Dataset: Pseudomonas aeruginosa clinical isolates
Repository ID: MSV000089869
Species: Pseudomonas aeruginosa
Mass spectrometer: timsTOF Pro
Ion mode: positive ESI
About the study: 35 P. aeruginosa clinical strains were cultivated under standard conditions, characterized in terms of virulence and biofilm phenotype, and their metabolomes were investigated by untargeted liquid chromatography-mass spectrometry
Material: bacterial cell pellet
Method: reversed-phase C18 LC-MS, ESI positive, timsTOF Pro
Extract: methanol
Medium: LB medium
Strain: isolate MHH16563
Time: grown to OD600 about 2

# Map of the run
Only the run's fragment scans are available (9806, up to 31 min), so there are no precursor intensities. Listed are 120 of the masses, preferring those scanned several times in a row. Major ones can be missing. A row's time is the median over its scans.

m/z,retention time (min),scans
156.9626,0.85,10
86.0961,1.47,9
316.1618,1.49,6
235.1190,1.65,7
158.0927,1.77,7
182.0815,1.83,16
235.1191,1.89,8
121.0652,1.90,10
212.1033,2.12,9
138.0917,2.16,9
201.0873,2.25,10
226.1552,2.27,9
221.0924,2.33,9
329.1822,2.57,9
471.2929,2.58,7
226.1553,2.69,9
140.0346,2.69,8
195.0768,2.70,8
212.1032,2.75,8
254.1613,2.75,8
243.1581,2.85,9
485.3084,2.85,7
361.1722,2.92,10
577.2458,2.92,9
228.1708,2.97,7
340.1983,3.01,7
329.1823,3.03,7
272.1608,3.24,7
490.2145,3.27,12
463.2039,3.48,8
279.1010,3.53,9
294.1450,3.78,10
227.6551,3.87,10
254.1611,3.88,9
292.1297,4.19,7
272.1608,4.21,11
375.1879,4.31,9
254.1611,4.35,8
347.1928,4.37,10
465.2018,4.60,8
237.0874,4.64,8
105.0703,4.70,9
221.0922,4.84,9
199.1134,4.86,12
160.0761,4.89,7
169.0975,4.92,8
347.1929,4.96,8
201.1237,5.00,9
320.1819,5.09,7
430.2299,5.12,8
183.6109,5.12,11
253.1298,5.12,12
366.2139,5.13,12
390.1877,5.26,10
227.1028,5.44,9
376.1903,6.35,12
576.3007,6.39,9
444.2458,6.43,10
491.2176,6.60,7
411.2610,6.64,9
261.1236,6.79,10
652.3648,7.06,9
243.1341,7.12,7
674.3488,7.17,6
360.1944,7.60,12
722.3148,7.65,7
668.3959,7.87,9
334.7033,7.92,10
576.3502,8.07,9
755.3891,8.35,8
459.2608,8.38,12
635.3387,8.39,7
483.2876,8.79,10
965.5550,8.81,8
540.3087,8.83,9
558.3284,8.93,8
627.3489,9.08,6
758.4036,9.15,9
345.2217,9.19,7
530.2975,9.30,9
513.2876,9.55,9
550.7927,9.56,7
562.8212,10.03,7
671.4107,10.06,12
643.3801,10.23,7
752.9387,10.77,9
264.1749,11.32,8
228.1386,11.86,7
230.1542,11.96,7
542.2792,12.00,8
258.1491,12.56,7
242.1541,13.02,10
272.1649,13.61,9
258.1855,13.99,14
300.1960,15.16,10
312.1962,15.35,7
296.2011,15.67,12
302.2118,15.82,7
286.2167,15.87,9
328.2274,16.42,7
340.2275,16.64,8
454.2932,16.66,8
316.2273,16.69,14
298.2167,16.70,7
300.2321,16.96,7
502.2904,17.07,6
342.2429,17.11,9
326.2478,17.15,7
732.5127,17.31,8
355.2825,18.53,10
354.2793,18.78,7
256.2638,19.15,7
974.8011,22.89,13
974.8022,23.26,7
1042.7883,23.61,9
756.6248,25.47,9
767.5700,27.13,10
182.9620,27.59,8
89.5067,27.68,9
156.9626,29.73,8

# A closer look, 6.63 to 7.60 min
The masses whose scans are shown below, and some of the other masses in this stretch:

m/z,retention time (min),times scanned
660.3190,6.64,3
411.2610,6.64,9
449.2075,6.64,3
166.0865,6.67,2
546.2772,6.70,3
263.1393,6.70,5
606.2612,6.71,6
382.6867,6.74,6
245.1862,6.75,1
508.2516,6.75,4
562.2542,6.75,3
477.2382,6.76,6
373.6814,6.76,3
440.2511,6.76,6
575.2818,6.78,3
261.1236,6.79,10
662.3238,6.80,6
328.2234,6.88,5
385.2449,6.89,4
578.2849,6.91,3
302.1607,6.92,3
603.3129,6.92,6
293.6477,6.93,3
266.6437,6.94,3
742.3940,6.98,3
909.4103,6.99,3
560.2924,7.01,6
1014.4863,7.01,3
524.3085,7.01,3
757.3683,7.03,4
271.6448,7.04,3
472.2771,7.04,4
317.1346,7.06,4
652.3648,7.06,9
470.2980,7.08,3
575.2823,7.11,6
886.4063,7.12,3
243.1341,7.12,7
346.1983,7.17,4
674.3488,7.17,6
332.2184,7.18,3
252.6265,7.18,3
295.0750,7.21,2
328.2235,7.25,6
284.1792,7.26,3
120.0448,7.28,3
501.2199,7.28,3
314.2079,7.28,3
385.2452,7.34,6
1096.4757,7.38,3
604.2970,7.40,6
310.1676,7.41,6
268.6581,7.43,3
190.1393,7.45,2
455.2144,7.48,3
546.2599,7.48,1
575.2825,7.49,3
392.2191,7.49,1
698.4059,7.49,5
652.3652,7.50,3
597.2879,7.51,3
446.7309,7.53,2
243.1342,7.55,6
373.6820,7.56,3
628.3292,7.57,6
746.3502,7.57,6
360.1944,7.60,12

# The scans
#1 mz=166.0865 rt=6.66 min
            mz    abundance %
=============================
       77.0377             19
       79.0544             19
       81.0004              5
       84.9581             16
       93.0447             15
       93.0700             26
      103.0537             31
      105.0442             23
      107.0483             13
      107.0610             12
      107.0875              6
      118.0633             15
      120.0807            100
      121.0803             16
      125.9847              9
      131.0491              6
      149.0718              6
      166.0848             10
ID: C9H12NO2+; most likely C9H11NO2 as [M+H]+. No structure assigned. Confidence 0.91.
Chance of each structure for C9H11NO2 [M+H]+:
  Phenylalanine, NC(Cc1ccccc1)C(=O)O: 0.43
  none of these: 0.57

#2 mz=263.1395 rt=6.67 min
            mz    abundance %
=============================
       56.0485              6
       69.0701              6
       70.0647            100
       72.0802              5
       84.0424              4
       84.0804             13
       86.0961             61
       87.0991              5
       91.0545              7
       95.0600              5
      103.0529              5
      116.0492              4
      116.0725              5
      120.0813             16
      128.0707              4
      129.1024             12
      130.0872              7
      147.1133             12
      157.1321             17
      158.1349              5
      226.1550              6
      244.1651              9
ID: Assigned ions: 120.0813 C8H10N+, 86.0961 C5H12N+, 70.0647 C4H8N+. Ion formula C14H19N2O3+; adduct and structure open. Confidence 0.99. Likely class: Carboxylic acids and derivatives. Possibly formed in the source.

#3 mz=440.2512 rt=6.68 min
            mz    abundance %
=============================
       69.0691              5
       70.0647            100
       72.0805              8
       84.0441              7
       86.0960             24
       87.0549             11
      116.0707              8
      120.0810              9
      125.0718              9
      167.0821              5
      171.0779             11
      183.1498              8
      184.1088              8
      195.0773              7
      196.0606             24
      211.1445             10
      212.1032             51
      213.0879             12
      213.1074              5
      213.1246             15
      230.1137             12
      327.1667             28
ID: Fragment formulas: 212.1032 C9H14N3O3+, 70.0647 C4H8N+. C20H34N5O6+; most likely C20H33N5O6 as [M+H]+. No structure assigned. Confidence 1.00.
Chance of each structure for C20H33N5O6 [M+H]+:
  CCC(C)C(N)C(=O)N1CCCC1C(=O)NC(CC(N)=O)C(=O)N1CCCC1C(=O)O (in silico): 0.13
  none of these: 0.87

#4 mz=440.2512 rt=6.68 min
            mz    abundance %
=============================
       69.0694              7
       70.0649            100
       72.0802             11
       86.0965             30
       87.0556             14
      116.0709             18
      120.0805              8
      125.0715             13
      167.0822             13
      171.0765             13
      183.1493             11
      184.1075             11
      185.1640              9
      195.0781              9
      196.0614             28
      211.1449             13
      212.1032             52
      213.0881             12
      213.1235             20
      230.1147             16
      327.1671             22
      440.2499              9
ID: Fragments: 212.1032 C9H14N3O3+, 86.0965 C5H12N+, 70.0649 C4H8N+. C20H34N5O6+; most likely C20H33N5O6 as [M+H]+. No structure assigned. Confidence 1.00.
Chance of each structure for C20H33N5O6 [M+H]+:
  CCC(C)C(N)C(=O)N1CCCC1C(=O)NC(CC(N)=O)C(=O)N1CCCC1C(=O)O (in silico): 0.13
  none of these: 0.87

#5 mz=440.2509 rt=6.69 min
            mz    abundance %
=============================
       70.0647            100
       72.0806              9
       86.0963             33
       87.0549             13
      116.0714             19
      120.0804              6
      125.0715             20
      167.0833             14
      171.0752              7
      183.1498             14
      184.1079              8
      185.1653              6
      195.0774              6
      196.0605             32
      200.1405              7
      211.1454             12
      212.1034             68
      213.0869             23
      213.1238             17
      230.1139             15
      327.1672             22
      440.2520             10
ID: Assigned ions: 212.1034 C9H14N3O3+, 70.0647 C4H8N+. C20H34N5O6+; most likely C20H33N5O6 as [M+H]+. No structure assigned. Confidence 1.00.
Chance of each structure for C20H33N5O6 [M+H]+:
  CCC(C)C(N)C(=O)N1CCCC1C(=O)NC(CC(N)=O)C(=O)N1CCCC1C(=O)O (in silico): 0.13
  none of these: 0.87

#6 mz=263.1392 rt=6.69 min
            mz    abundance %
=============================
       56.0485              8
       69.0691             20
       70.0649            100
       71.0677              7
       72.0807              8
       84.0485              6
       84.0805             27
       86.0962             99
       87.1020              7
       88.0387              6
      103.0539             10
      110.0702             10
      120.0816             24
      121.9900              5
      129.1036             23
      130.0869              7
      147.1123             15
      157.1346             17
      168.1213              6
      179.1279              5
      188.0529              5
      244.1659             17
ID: Assigned product ions: 86.0962 C5H12N+, 84.0805 C5H10N+, 70.0649 C4H8N+. Ion formula C14H19N2O3+; adduct and structure open. Confidence 0.99. Likely class: Carboxylic acids and derivatives. Possibly formed in the source.

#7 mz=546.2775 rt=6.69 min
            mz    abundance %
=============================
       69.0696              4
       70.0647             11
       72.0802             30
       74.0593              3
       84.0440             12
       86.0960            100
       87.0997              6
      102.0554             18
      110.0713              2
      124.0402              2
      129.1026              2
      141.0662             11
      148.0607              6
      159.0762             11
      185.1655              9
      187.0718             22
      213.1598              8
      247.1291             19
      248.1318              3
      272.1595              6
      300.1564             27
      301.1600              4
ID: Fragment formulas: 300.1564 C13H22N3O5+, 86.0960 C5H12N+, 72.0802 C4H10N+. C23H40N5O10+; most likely C23H39N5O10 as [M+H]+. No structure assigned. Confidence 0.96. Likely class: Carboxylic acids and derivatives.
Chance of each structure for C23H39N5O10 [M+H]+:
  CCC(C)C(NC(=O)C(CCC(=O)O)NC(=O)CN)C(=O)NC(C(=O)NC(CCC(=O)O)C(=O)O)C(C)C (in silico): 0.13
  none of these: 0.87

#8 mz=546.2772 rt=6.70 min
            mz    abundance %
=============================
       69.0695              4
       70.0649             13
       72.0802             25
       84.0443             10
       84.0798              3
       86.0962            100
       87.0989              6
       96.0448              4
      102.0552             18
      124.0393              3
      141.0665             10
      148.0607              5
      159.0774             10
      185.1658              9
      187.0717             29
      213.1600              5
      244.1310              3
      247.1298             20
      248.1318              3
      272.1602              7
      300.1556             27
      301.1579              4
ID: Peaks explained: 300.1556 C13H22N3O5+, 187.0717 C7H11N2O4+, 86.0962 C5H12N+, 72.0802 C4H10N+. C23H40N5O10+; most likely C23H39N5O10 as [M+H]+. No structure assigned. Confidence 0.97.
Chance of each structure for C23H39N5O10 [M+H]+:
  CCC(C)C(NC(=O)C(CCC(=O)O)NC(=O)CN)C(=O)NC(C(=O)NC(CCC(=O)O)C(=O)O)C(C)C (in silico): 0.13
  none of these: 0.87

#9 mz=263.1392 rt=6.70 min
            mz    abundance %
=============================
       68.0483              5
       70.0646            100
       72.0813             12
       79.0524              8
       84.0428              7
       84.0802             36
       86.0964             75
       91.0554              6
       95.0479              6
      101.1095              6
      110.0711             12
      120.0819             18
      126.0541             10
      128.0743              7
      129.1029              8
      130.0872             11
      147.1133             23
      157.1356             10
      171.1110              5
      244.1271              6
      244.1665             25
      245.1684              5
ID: Fragment formulas: 147.1133 C6H15N2O2+, 120.0819 C8H10N+, 86.0964 C5H12N+, 84.0802 C5H10N+, 72.0813 C4H10N+, 70.0646 C4H8N+. Ion formula C14H19N2O3+; adduct and structure open. Confidence 0.99. Likely class: Carboxylic acids and derivatives. Possibly formed in the source.

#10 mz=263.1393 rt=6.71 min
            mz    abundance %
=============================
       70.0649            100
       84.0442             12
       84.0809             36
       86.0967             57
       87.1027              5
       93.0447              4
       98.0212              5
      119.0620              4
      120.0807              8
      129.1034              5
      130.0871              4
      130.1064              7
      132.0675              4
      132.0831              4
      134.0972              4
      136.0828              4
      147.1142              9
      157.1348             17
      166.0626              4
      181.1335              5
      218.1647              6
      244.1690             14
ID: Ion formula C14H19N2O3+; adduct and structure open. Confidence 0.99. Likely class: Carboxylic acids and derivatives. Possibly formed in the source.

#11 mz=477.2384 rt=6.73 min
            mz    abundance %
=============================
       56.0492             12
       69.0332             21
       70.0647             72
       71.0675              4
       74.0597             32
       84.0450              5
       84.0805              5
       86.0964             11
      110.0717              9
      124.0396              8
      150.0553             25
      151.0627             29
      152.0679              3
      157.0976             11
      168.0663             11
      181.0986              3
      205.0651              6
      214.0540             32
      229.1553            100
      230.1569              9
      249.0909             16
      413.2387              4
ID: Assigned ions: 229.1553 C11H21N2O3+, 214.0540 C9H12NO3S+, 74.0597 C3H8NO+, 70.0647 C4H8N+. C20H37N4O7S+; most likely C20H36N4O7S as [M+H]+. No structure assigned. Confidence 0.96. Likely class: Polypeptides.

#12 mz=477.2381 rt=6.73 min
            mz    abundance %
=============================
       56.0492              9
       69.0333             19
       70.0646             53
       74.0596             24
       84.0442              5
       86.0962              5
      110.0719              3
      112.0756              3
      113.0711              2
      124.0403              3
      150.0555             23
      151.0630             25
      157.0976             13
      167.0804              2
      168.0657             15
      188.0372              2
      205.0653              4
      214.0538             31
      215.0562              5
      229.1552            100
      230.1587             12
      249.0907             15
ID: Assigned ions: 229.1552 C11H21N2O3+, 70.0646 C4H8N+. Ion formula C20H37N4O7S+; adduct and structure open. Confidence 0.97. Likely class: Polypeptides.

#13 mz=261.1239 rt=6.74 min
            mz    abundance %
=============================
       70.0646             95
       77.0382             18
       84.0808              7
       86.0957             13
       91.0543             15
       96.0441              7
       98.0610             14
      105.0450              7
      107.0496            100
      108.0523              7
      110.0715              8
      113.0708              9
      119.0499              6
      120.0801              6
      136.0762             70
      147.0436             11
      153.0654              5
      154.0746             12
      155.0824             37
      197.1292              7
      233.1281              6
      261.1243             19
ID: Fragment formulas: 107.0496 C7H7O+, 70.0646 C4H8N+. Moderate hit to cyclo(tyrosyl-prolyl), O=C1C(Cc2ccc(O)cc2)N=C(O)C2CCCN12; C14H16N2O3 as [M+H]+. The formula is firmer than the structure.

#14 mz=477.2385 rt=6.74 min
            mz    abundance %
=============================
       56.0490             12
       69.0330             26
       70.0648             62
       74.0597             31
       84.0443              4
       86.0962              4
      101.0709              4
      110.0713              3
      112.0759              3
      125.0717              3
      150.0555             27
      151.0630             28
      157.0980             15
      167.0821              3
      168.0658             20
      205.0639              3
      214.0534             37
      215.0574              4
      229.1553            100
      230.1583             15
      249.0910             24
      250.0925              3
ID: Fragment formulas: 229.1553 C11H21N2O3+, 214.0534 C9H12NO3S+, 74.0597 C3H8NO+, 70.0648 C4H8N+. Ion formula C20H37N4O7S+; adduct and structure open. Confidence 0.97. Likely class: Polypeptides.

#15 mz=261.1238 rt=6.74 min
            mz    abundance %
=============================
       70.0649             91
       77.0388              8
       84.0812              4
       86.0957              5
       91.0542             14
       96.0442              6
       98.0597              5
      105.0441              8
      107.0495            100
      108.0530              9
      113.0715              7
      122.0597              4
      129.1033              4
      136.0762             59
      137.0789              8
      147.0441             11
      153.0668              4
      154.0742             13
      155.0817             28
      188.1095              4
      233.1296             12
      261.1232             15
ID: Characteristic ions: 107.0495 hydroxybenzyl, 70.0649 pyrrolinium (proline/pyrrolidine immonium). Level 3: C14H16N2O3 | [M+H]+ | cyclo(tyrosyl-prolyl) or isomer | O=C1C(Cc2ccc(O)cc2)N=C(O)C2CCCN12. (Carboxylic acids and derivatives)

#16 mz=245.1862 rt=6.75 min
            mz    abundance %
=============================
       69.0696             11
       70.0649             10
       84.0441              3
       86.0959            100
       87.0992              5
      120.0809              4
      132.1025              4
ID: Peaks explained: 86.0959 C5H12N+, 69.0696 C5H9+. Tentatively H-Leu-Ile-OH, CCC(C)C(NC(=O)C(N)CC(C)C)C(=O)O or a related isomer (C12H24N2O3, [M+H]+). Confidence 0.57.

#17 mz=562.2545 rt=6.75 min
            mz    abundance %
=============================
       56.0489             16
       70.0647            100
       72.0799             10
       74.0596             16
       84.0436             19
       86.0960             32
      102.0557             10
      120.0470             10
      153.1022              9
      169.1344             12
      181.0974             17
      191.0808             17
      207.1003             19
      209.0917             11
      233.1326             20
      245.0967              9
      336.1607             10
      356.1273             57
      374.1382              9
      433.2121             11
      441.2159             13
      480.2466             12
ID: Assigned product ions: 356.1273 C15H22N3O5S+, 86.0960 C5H12N+, 70.0647 C4H8N+. C23H40N5O9S+; most likely C23H39N5O9S as [M+H]+. No structure assigned. Confidence 0.95. Likely class: Polypeptides.

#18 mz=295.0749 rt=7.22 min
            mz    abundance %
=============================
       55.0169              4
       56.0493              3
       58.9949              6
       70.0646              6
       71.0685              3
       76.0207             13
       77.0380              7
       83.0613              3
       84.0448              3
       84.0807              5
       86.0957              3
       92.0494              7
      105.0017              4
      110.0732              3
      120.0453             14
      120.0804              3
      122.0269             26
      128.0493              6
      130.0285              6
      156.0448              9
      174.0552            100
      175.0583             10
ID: Fragments: 174.0552 C10H8NO2+, 122.0269 C3H8NO2S+. C13H15N2O4S+; most likely C13H14N2O4S as [M+H]+. No structure assigned. Confidence 0.89.

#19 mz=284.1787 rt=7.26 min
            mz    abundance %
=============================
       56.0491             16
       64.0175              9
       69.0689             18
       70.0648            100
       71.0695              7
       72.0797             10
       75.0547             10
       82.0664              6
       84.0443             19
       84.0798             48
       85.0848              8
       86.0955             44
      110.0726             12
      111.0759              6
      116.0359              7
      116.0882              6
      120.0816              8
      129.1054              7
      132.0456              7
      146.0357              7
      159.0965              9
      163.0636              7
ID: Small ions: 120.0816 C8H10N+, 84.0443 C4H6NO+, 70.0648 C4H8N+, 56.0491 C3H6N+. Possible markers: 84.0443 (glutamate or glutamine fragment), 70.0648 (proline immonium). Formula: undetermined. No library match.

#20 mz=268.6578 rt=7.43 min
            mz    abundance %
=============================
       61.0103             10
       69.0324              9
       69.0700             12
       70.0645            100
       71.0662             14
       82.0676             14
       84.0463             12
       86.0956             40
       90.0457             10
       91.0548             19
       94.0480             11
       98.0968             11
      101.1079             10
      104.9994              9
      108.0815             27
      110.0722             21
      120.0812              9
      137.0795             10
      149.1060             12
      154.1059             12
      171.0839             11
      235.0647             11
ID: Formula: undetermined. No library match.

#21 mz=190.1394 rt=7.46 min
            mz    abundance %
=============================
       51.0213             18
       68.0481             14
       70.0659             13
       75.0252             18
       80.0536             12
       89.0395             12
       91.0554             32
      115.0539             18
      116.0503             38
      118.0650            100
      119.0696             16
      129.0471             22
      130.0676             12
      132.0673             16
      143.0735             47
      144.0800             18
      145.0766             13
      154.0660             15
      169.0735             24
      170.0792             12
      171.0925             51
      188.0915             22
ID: Formula: undetermined. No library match.

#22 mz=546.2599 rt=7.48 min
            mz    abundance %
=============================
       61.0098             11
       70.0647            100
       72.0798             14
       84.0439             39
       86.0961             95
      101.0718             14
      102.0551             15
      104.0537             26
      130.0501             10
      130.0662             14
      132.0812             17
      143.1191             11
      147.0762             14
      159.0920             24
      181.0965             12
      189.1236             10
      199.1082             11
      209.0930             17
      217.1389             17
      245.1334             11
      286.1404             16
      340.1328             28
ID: Fragment formulas: 86.0961 C5H12N+, 84.0439 C4H6NO+, 70.0647 C4H8N+. Ion formula probably C23H40N5O8S+. Confidence 0.71.

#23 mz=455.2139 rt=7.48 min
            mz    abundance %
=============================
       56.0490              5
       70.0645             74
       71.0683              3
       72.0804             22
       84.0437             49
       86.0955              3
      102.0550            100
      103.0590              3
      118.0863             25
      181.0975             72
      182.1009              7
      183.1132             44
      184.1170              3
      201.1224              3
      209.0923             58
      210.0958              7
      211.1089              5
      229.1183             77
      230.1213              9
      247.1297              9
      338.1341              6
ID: Fragments: 229.1183 C10H17N2O4+, 102.0550 C4H8NO2+, 70.0645 C4H8N+. C20H31N4O8+; most likely C20H30N4O8 as [M+H]+. No structure assigned. Confidence 0.87. Likely class: Polypeptides.
Chance of each structure for C20H32N4O9 [M+H-H2O]+:
  CC(C)C(NC(=O)C(CCC(=O)O)NC(=O)C1CCCN1C(=O)C(N)CCC(=O)O)C(=O)O (in silico): 0.10
  none of these: 0.90

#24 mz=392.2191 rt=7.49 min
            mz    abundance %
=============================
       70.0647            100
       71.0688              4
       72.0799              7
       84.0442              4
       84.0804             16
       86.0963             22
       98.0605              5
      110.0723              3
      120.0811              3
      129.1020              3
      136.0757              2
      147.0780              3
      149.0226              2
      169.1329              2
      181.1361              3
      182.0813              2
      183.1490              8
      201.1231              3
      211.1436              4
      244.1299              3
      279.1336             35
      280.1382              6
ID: Peaks explained: 279.1336 C14H19N2O4+, 86.0963 C5H12N+, 84.0804 C5H10N+, 70.0647 C4H8N+. Tentatively Ile-Pro-Tyr, CCC(C)C(N)C(=O)N1CCCC1C(=O)NC(Cc1ccc(O)cc1)C(=O)O or a related isomer (C20H29N3O5, [M+H]+). Confidence 0.52. Likely class: Carboxylic acids and derivatives.
Chance of each structure for C20H29N3O5 [M+H]+:
  Ile-Pro-Tyr, CCC(C)C(N)C(=O)N1CCCC1C(=O)NC(Cc1ccc(O)cc1)C(=O)O: 0.29
  Leu-Pro-Tyr, CC(C)CC(N)C(=O)N1CCCC1C(=O)NC(Cc1ccc(O)cc1)C(=O)O: 0.15
  none of these: 0.56

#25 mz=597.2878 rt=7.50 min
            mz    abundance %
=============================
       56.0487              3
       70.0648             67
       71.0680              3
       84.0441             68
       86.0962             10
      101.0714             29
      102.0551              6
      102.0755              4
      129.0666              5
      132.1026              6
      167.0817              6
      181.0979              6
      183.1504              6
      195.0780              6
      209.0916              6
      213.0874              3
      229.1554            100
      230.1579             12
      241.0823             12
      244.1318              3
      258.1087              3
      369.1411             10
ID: Assigned product ions: 229.1554 C11H21N2O3+, 101.0714 C4H9N2O+, 84.0441 C4H6NO+, 70.0648 C4H8N+. C26H41N6O10+; most likely C26H40N6O10 as [M+H]+. No structure assigned. Confidence 0.82.

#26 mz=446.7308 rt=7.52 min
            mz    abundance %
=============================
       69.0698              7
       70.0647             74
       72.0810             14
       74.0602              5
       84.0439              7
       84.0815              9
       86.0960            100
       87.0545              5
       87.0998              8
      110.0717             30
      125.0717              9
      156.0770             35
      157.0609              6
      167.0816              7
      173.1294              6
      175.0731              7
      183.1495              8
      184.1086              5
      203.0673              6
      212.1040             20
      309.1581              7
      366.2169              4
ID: Small ions: 156.0770 C6H10N3O2+, 110.0717 C5H8N3+, 86.0960 C5H12N+, 72.0810 C4H10N+, 70.0647 C4H8N+. Possible markers: 110.0717 (histidine immonium), 86.0960 (leucine or isoleucine immonium), 70.0647 (proline immonium). Formula: undetermined. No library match.

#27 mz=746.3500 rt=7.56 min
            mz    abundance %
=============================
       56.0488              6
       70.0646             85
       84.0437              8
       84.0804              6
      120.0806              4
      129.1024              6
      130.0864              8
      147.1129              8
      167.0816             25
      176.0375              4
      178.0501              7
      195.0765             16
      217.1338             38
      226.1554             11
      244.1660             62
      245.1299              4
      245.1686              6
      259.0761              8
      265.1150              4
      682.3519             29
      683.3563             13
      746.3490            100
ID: Small ions: 167.0816 C8H11N2O2+, 147.1129 C6H15N2O2+, 130.0864 C6H12NO2+, 129.1024 C6H13N2O+, 84.0804 C5H10N+. Formula: undetermined. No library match.

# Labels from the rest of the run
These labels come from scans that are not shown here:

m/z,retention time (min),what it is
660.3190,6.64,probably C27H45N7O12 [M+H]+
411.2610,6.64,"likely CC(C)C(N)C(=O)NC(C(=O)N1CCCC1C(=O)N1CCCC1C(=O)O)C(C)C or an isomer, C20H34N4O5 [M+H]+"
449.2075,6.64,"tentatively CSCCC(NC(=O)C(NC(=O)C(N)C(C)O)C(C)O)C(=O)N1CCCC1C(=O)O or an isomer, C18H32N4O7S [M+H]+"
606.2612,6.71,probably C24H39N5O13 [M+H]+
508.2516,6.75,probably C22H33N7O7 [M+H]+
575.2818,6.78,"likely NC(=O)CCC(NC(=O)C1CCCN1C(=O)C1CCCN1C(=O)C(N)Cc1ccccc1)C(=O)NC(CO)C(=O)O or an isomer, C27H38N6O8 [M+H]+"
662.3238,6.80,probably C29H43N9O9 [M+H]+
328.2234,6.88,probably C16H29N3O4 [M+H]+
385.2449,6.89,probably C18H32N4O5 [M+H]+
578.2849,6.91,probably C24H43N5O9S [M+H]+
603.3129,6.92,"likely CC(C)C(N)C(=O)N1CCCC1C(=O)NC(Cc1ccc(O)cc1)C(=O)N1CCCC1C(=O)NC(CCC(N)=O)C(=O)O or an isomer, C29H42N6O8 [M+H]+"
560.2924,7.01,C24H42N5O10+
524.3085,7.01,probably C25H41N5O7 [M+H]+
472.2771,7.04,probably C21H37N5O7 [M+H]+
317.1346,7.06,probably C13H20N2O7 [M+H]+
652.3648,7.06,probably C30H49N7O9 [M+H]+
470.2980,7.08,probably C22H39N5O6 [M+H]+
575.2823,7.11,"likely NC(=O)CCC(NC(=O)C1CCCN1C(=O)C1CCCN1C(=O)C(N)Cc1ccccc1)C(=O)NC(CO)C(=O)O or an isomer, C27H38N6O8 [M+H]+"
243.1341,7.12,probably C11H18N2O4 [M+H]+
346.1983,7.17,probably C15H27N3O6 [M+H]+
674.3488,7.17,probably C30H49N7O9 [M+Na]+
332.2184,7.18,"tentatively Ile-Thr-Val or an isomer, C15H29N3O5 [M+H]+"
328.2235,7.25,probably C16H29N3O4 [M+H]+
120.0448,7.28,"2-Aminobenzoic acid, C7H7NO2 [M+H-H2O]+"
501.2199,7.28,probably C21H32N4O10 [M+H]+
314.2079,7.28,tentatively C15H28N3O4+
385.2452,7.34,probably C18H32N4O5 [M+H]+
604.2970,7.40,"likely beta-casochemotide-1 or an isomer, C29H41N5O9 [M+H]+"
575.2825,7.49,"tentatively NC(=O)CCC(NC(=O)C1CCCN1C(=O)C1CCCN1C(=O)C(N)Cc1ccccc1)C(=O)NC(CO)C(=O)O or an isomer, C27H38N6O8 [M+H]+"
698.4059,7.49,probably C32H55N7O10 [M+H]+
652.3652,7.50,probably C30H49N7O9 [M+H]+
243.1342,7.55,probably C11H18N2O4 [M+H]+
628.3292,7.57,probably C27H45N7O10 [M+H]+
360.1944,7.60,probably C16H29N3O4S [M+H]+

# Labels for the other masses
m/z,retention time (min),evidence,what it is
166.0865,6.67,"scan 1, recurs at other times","probably C9H11NO2 [M+H]+ (perhaps background, or a peak's tail)"
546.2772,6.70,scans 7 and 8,probably C23H39N5O10 [M+H]+
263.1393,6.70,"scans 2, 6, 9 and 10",C14H19N2O3+
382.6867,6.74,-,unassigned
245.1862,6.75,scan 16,"tentatively H-Leu-Ile-OH or an isomer, C12H24N2O3 [M+H]+"
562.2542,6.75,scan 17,probably C23H39N5O9S [M+H]+
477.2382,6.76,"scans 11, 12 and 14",probably C20H36N4O7S [M+H]+
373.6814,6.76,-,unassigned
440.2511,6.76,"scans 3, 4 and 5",probably C20H33N5O6 [M+H]+
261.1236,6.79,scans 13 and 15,"tentatively cyclo(tyrosyl-prolyl) or an isomer, C14H16N2O3 [M+H]+"
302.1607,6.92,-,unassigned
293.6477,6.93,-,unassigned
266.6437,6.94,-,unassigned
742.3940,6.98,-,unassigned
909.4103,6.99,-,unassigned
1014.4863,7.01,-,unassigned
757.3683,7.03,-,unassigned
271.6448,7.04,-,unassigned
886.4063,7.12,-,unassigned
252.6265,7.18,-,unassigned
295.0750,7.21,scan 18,probably C13H14N2O4S [M+H]+
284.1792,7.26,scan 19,unassigned
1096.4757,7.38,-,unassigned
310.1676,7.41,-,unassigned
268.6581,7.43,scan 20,unassigned
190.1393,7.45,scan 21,unassigned
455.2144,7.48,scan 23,probably C20H30N4O8 [M+H]+
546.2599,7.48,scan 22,tentatively C23H40N5O8S+
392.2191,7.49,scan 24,"tentatively Ile-Pro-Tyr or an isomer, C20H29N3O5 [M+H]+"
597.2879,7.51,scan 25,probably C26H40N6O10 [M+H]+
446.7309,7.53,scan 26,unassigned
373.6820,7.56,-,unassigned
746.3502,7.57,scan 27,unassigned